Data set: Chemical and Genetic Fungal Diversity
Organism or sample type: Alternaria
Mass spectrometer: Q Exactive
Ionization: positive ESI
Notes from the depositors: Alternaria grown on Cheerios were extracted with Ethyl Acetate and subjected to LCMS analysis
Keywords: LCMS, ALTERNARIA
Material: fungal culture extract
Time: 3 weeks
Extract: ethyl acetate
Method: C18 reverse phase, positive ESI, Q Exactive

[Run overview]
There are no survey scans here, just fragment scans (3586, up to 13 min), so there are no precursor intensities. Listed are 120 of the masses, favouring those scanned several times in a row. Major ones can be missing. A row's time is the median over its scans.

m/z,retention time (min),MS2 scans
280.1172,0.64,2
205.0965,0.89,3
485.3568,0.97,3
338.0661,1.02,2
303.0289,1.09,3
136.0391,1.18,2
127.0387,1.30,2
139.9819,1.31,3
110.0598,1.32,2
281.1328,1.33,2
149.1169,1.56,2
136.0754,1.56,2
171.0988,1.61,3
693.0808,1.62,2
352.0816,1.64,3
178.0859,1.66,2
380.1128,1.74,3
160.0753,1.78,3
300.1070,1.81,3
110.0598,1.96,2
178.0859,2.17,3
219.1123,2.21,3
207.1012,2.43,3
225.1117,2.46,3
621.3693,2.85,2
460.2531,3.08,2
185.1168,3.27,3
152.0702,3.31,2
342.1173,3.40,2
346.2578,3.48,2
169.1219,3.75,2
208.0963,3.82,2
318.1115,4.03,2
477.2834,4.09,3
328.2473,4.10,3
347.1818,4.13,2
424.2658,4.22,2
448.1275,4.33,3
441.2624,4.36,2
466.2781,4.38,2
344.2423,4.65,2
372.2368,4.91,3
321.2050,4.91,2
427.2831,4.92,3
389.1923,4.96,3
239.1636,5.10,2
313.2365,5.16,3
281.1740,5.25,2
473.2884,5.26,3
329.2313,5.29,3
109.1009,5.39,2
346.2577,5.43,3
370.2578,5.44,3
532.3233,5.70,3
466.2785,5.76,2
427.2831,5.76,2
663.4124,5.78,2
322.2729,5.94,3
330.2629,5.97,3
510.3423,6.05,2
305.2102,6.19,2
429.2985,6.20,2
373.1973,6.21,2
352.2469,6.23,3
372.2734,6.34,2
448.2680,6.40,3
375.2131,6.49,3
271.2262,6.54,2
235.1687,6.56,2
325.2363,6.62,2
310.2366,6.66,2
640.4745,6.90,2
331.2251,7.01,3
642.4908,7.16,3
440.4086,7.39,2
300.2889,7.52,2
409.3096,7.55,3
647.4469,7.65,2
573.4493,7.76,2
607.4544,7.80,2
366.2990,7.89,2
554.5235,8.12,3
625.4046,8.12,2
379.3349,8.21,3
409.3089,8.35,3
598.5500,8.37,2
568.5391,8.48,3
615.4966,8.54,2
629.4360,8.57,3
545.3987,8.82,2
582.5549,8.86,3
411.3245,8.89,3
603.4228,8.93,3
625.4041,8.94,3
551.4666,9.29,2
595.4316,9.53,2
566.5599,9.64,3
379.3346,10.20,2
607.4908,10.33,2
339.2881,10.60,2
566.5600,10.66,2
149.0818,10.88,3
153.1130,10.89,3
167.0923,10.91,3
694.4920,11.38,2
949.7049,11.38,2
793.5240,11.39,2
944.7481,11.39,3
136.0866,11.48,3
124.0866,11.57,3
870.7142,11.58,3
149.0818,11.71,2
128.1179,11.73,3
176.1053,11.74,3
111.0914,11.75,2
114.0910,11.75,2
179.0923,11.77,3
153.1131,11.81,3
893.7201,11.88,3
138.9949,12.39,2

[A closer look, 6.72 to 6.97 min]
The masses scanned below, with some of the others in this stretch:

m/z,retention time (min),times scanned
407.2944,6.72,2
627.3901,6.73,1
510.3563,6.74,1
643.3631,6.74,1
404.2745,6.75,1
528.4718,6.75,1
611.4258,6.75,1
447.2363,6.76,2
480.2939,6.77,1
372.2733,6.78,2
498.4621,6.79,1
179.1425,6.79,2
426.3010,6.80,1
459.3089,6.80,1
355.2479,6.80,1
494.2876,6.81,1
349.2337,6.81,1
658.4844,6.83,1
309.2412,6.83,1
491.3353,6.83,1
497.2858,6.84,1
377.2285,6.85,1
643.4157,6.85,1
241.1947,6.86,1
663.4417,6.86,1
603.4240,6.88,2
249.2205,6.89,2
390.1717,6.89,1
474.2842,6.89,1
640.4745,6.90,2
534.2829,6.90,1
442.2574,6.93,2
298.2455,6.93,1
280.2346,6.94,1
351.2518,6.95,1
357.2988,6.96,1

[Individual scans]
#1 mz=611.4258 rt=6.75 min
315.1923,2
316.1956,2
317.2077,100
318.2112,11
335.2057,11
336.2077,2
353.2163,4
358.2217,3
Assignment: Tentatively the lipid FA 18:3;O (C18H30O3, [2M+Na]+). This ion alone may not settle the call.
Annotated peaks: m/z 317.2077 C18H30NaO3+

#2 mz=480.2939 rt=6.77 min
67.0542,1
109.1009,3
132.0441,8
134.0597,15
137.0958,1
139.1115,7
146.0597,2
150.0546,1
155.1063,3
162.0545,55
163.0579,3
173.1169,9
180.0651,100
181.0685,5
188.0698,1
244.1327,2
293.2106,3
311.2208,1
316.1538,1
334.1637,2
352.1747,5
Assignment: Ion C26H42NO7+, likely [M+H]+ of C26H41NO7; structure open.
Annotated peaks: m/z 132.0441 C8H6NO+ | m/z 134.0597 C8H8NO+ | m/z 139.1115 C9H15O+ | m/z 162.0545 C9H8NO2+ | m/z 173.1169 C9H17O3+ | m/z 180.0651 C9H10NO3+ | m/z 352.1747 C18H26NO6+

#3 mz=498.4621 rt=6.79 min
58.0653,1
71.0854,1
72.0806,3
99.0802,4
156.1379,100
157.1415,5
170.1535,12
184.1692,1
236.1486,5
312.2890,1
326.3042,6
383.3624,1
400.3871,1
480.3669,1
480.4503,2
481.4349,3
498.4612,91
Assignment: Ion C29H60N3O3+, likely [M+H]+ of C29H59N3O3; structure open.
Annotated peaks: m/z 156.1379 C9H18NO+ | m/z 170.1535 C10H20NO+ | m/z 326.3042 C20H40NO2+ | m/z 498.4612 precursor

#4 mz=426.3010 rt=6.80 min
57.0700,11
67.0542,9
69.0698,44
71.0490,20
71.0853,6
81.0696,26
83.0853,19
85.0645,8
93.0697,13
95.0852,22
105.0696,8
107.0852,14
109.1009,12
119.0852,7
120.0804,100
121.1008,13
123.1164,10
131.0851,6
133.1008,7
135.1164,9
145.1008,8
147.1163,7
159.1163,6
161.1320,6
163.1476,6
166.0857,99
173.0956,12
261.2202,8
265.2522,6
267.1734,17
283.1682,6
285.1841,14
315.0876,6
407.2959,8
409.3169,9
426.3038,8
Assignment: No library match. Formula: undetermined. Low-mass fragments fit 163.1476 C12H19+, 161.1320 C12H17+, 159.1163 C12H15+, 147.1163 C11H15+, 145.1008 C11H13+, 135.1164 C10H15+, 131.0851 C10H11+, 123.1164 C9H15+, 120.0804 C8H10N+, 119.0852 C9H11+, 109.1009 C8H13+, 107.0852 C8H11+, 105.0696 C8H9+, 95.0852 C7H11+, 93.0697 C7H9+, 85.0645 C5H9O+, 83.0853 C6H11+, 81.0696 C6H9+, 71.0853 C5H11+, 71.0490 C4H7O+, 69.0698 C5H9+, 67.0542 C5H7+, 57.0700 C4H9+. Commonly read as 120.0804 (phenylalanine immonium), though other structures fit.

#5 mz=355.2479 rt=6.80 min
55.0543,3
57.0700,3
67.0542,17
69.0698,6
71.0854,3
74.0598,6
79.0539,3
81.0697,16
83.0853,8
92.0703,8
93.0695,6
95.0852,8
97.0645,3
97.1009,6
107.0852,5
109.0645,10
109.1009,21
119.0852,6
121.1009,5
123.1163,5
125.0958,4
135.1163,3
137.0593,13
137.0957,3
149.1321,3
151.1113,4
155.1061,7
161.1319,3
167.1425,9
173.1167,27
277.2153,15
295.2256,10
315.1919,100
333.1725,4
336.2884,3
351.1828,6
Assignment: Ion formula probably C20H35O5+.
Annotated peaks: m/z 67.0542 C5H7+ | m/z 69.0698 C5H9+ | m/z 81.0697 C6H9+ | m/z 83.0853 C6H11+ | m/z 93.0695 C7H9+ | m/z 95.0852 C7H11+ | m/z 97.1009 C7H13+ | m/z 107.0852 C8H11+ | m/z 109.0645 C7H9O+ | m/z 109.1009 C8H13+ | m/z 119.0852 C9H11+ | m/z 123.1163 C9H15+ | m/z 137.0593 C8H9O2+ | m/z 155.1061 C9H15O2+ | m/z 167.1425 C11H19O+ | m/z 173.1167 C9H17O3+ | m/z 277.2153 C18H29O2+ | m/z 295.2256 C18H31O3+

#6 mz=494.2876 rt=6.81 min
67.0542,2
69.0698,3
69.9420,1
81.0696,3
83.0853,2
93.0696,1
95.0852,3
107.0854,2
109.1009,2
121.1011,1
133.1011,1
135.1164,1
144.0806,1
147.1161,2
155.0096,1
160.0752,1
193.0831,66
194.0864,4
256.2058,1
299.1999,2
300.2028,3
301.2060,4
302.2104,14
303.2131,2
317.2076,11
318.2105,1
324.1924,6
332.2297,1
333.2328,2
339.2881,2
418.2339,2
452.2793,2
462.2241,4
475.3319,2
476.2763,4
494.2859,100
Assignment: Ion formula probably C30H40NO5+. This scan alone may not settle the call.

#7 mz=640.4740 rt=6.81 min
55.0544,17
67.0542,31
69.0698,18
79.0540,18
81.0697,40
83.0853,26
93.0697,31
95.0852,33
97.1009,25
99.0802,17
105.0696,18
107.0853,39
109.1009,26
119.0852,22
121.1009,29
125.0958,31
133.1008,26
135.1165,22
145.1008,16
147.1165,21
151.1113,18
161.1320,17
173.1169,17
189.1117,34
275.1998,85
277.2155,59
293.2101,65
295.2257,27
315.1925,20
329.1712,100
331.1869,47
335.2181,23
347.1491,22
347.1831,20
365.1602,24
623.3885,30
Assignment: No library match. Formula: undetermined. Low-mass fragments fit 173.1169 C9H17O3+, 161.1320 C12H17+, 151.1113 C10H15O+, 147.1165 C11H15+, 145.1008 C11H13+, 135.1165 C10H15+, 125.0958 C8H13O+, 119.0852 C9H11+, 109.1009 C8H13+, 107.0853 C8H11+, 105.0696 C8H9+, 99.0802 C6H11O+, 97.1009 C7H13+, 95.0852 C7H11+, 93.0697 C7H9+, 83.0853 C6H11+, 81.0697 C6H9+, 79.0540 C6H7+, 69.0698 C5H9+, 67.0542 C5H7+, 55.0544 C4H7+.

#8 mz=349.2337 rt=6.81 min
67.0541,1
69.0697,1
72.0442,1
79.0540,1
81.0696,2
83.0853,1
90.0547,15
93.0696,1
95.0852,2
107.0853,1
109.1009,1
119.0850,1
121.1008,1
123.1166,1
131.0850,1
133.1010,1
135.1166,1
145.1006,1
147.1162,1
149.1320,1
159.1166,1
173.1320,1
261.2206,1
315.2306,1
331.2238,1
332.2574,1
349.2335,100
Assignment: Ion formula probably C19H34NaO4+. This scan alone may not settle the call.

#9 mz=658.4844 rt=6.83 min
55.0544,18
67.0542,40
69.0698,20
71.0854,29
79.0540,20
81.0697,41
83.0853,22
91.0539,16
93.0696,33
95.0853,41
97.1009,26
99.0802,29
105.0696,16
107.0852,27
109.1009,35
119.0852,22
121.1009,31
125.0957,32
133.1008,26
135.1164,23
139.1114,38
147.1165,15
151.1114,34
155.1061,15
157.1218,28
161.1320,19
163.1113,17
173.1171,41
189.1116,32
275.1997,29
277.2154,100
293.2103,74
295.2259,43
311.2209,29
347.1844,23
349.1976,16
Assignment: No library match. Tentative formulas, best first: C40H68NO4S+, score 0.15. Low-mass fragments fit 173.1171 C9H17O3+, 163.1113 C11H15O+, 161.1320 C12H17+, 157.1218 C9H17O2+, 155.1061 C9H15O2+, 151.1114 C10H15O+, 147.1165 C11H15+, 139.1114 C9H15O+, 135.1164 C10H15+, 125.0957 C8H13O+, 119.0852 C9H11+, 109.1009 C8H13+, 107.0852 C8H11+, 105.0696 C8H9+, 99.0802 C6H11O+, 97.1009 C7H13+, 95.0853 C7H11+, 93.0696 C7H9+, 91.0539 C7H7+, 83.0853 C6H11+, 81.0697 C6H9+, 79.0540 C6H7+, 71.0854 C5H11+, 69.0698 C5H9+, 67.0542 C5H7+, 55.0544 C4H7+. Commonly read as 91.0539 (benzyl or tropylium), though other structures fit.

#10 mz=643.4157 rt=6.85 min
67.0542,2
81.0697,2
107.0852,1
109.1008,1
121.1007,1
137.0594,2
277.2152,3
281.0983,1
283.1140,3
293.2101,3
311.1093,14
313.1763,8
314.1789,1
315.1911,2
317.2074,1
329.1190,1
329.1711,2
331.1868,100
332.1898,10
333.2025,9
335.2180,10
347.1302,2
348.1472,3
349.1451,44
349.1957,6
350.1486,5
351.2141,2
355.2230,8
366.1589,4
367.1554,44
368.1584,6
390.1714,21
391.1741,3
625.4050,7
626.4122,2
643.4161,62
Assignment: Ion C36H60NaO8+, likely [M+Na]+ of C36H60O8; structure open. This scan alone may not settle the call.
Annotated peaks: m/z 311.1093 C13H20NaO7+ | m/z 313.1763 C18H26NaO3+ | m/z 331.1868 C18H28NaO4+ | m/z 333.2025 C18H30NaO4+ | m/z 335.2180 C18H32NaO4+ | m/z 355.2230 C21H32NaO3+ | m/z 625.4050 C36H58NaO7+ | m/z 643.4161 precursor

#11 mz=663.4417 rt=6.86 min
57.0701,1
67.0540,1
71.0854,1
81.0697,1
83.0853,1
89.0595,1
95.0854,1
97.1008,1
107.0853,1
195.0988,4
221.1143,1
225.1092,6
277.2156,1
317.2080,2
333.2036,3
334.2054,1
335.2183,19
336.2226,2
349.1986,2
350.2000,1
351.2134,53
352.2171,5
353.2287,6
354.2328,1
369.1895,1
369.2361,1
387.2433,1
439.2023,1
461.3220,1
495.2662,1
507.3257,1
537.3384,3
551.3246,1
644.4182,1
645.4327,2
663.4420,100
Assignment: Ion formula probably C36H64NaO9+. This ion alone may not settle the call.
Annotated peaks: m/z 195.0988 C9H16NaO3+ | m/z 225.1092 C10H18NaO4+ | m/z 333.2036 C18H30NaO4+ | m/z 335.2183 C18H32NaO4+ | m/z 351.2134 C18H32NaO5+ | m/z 353.2287 C18H34NaO5+ | m/z 537.3384 C28H50NaO8+ | m/z 645.4327 C36H62NaO8+ | m/z 663.4420 precursor

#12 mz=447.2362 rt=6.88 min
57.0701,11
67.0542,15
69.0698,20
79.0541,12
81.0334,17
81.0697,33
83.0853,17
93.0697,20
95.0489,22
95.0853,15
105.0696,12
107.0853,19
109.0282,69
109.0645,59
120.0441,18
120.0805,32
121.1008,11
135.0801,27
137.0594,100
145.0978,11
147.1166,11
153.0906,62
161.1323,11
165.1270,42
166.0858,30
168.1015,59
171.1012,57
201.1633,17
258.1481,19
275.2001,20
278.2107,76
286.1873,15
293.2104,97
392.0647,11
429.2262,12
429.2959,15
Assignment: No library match. Formula: undetermined. Precursor loses H2O to 429.2262. Low-mass fragments fit 171.1012 C9H15O3+, 168.1015 C9H14NO2+, 166.0858 C9H12NO2+, 165.1270 C11H17O+, 161.1323 C12H17+, 153.0906 C9H13O2+, 147.1166 C11H15+, 137.0594 C8H9O2+, 135.0801 C9H11O+, 120.0805 C8H10N+, 109.0645 C7H9O+, 109.0282 C6H5O2+, 107.0853 C8H11+, 105.0696 C8H9+, 95.0853 C7H11+, 95.0489 C6H7O+, 93.0697 C7H9+, 83.0853 C6H11+, 81.0697 C6H9+, 81.0334 C5H5O+, 79.0541 C6H7+, 69.0698 C5H9+, 67.0542 C5H7+, 57.0701 C4H9+. Commonly read as 120.0805 (phenylalanine immonium), though other structures fit.

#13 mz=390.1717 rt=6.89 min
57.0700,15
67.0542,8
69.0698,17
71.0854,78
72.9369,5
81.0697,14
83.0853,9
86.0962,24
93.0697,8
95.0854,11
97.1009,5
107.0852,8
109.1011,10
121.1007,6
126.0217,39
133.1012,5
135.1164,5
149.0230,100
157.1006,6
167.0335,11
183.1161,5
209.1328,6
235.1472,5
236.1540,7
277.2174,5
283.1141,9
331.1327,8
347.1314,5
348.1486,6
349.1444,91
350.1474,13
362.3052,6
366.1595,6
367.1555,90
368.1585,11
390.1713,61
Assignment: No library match. Formula: undetermined. Low-mass fragments fit 157.1006 C12H13+, 135.1164 C10H15+, 109.1011 C8H13+, 107.0852 C8H11+, 95.0854 C7H11+, 93.0697 C7H9+, 86.0962 C5H12N+, 83.0853 C6H11+, 81.0697 C6H9+, 71.0854 C5H11+, 69.0698 C5H9+, 67.0542 C5H7+, 57.0700 C4H9+. Commonly read as 86.0962 (leucine or isoleucine immonium), though other structures fit.

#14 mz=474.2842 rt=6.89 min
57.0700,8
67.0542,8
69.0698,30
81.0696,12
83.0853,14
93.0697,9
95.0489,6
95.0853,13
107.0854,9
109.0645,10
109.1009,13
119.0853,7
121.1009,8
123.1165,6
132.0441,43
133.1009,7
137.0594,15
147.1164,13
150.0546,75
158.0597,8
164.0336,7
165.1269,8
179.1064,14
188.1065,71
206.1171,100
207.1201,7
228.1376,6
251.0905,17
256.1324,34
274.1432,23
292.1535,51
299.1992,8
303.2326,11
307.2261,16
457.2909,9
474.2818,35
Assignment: Ion formula probably C27H40NO6+. This ion alone may not settle the call.
Annotated peaks: m/z 57.0700 C4H9+ | m/z 67.0542 C5H7+ | m/z 69.0698 C5H9+ | m/z 81.0696 C6H9+ | m/z 83.0853 C6H11+ | m/z 93.0697 C7H9+ | m/z 95.0489 C6H7O+ | m/z 95.0853 C7H11+ | m/z 107.0854 C8H11+ | m/z 109.0645 C7H9O+ | m/z 109.1009 C8H13+ | m/z 119.0853 C9H11+ | m/z 123.1165 C9H15+ | m/z 132.0441 C8H6NO+ | m/z 137.0594 C8H9O2+ | m/z 147.1164 C11H15+ | m/z 150.0546 C8H8NO2+ | m/z 158.0597 C10H8NO+ | m/z 164.0336 C8H6NO3+ | m/z 165.1269 C11H17O+ | m/z 179.1064 C11H15O2+ | m/z 188.1065 C12H14NO+ | m/z 206.1171 C12H16NO2+ | m/z 228.1376 C15H18NO+ | m/z 251.0905 C13H15O5+ | m/z 256.1324 C16H18NO2+ | m/z 274.1432 C16H20NO3+ | m/z 292.1535 C16H22NO4+ | m/z 299.1992 C20H27O2+ | m/z 307.2261 C19H31O3+ | m/z 474.2818 precursor

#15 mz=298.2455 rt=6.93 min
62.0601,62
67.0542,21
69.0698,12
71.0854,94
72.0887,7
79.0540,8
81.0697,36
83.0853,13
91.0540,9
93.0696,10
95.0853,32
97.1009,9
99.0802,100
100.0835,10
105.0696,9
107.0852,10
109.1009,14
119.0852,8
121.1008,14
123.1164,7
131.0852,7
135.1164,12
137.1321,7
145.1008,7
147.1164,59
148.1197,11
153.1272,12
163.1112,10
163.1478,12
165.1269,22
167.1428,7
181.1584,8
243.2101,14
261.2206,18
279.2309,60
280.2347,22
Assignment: The ion is C18H33O3+. The selected precursor is its M+1 isotope peak.

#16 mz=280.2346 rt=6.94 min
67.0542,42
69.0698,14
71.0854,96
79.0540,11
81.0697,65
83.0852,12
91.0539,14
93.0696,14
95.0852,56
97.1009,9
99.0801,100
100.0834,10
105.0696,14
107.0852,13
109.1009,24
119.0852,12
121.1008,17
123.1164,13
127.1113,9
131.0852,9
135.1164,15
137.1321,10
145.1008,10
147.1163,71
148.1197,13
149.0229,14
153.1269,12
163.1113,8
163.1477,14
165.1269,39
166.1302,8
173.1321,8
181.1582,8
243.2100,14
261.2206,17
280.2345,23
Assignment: Ion formula probably C18H31O2+. The selected precursor is its M+1 isotope peak.

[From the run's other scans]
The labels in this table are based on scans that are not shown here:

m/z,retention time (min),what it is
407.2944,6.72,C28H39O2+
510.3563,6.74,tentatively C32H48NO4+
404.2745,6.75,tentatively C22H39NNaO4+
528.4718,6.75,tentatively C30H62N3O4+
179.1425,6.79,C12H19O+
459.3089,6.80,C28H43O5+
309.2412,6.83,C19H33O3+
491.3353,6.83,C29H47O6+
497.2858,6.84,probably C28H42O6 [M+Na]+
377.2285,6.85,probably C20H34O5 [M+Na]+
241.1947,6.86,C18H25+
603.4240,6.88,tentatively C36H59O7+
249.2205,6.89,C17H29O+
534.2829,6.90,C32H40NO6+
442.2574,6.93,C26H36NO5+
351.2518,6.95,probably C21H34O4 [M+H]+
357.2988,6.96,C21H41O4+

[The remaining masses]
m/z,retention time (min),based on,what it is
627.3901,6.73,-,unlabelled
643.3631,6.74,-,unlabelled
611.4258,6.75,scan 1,"tentatively FA 18:3;O, C18H30O3 [2M+Na]+"
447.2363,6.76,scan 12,unlabelled
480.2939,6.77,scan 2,probably C26H41NO7 [M+H]+
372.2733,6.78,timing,probably [M+NH4]+ of the molecule that gives 377.2285 (C20H34O5)
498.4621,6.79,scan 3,probably C29H59N3O3 [M+H]+
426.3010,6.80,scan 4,unlabelled
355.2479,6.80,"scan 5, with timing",probably [M+H]+ of the molecule that gives 377.2285 (C20H34O5)
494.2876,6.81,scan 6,tentatively C30H40NO5+
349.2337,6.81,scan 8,tentatively C19H34NaO4+
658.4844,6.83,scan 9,unlabelled
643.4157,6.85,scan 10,probably C36H60O8 [M+Na]+
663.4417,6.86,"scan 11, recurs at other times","tentatively C36H64NaO9+ (perhaps background, or a peak's tail)"
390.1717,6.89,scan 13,unlabelled
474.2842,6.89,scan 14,tentatively C27H40NO6+
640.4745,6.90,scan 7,unlabelled
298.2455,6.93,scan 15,perhaps an isotope peak of C18H33O3+
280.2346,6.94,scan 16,perhaps an isotope peak of C18H31O2+

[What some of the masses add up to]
- At 6.85 min, 3 masses probably come from one molecule, C20H34O5: 377.2285 [M+Na]+, 355.2479 [M+H]+ and 372.2733 [M+NH4]+.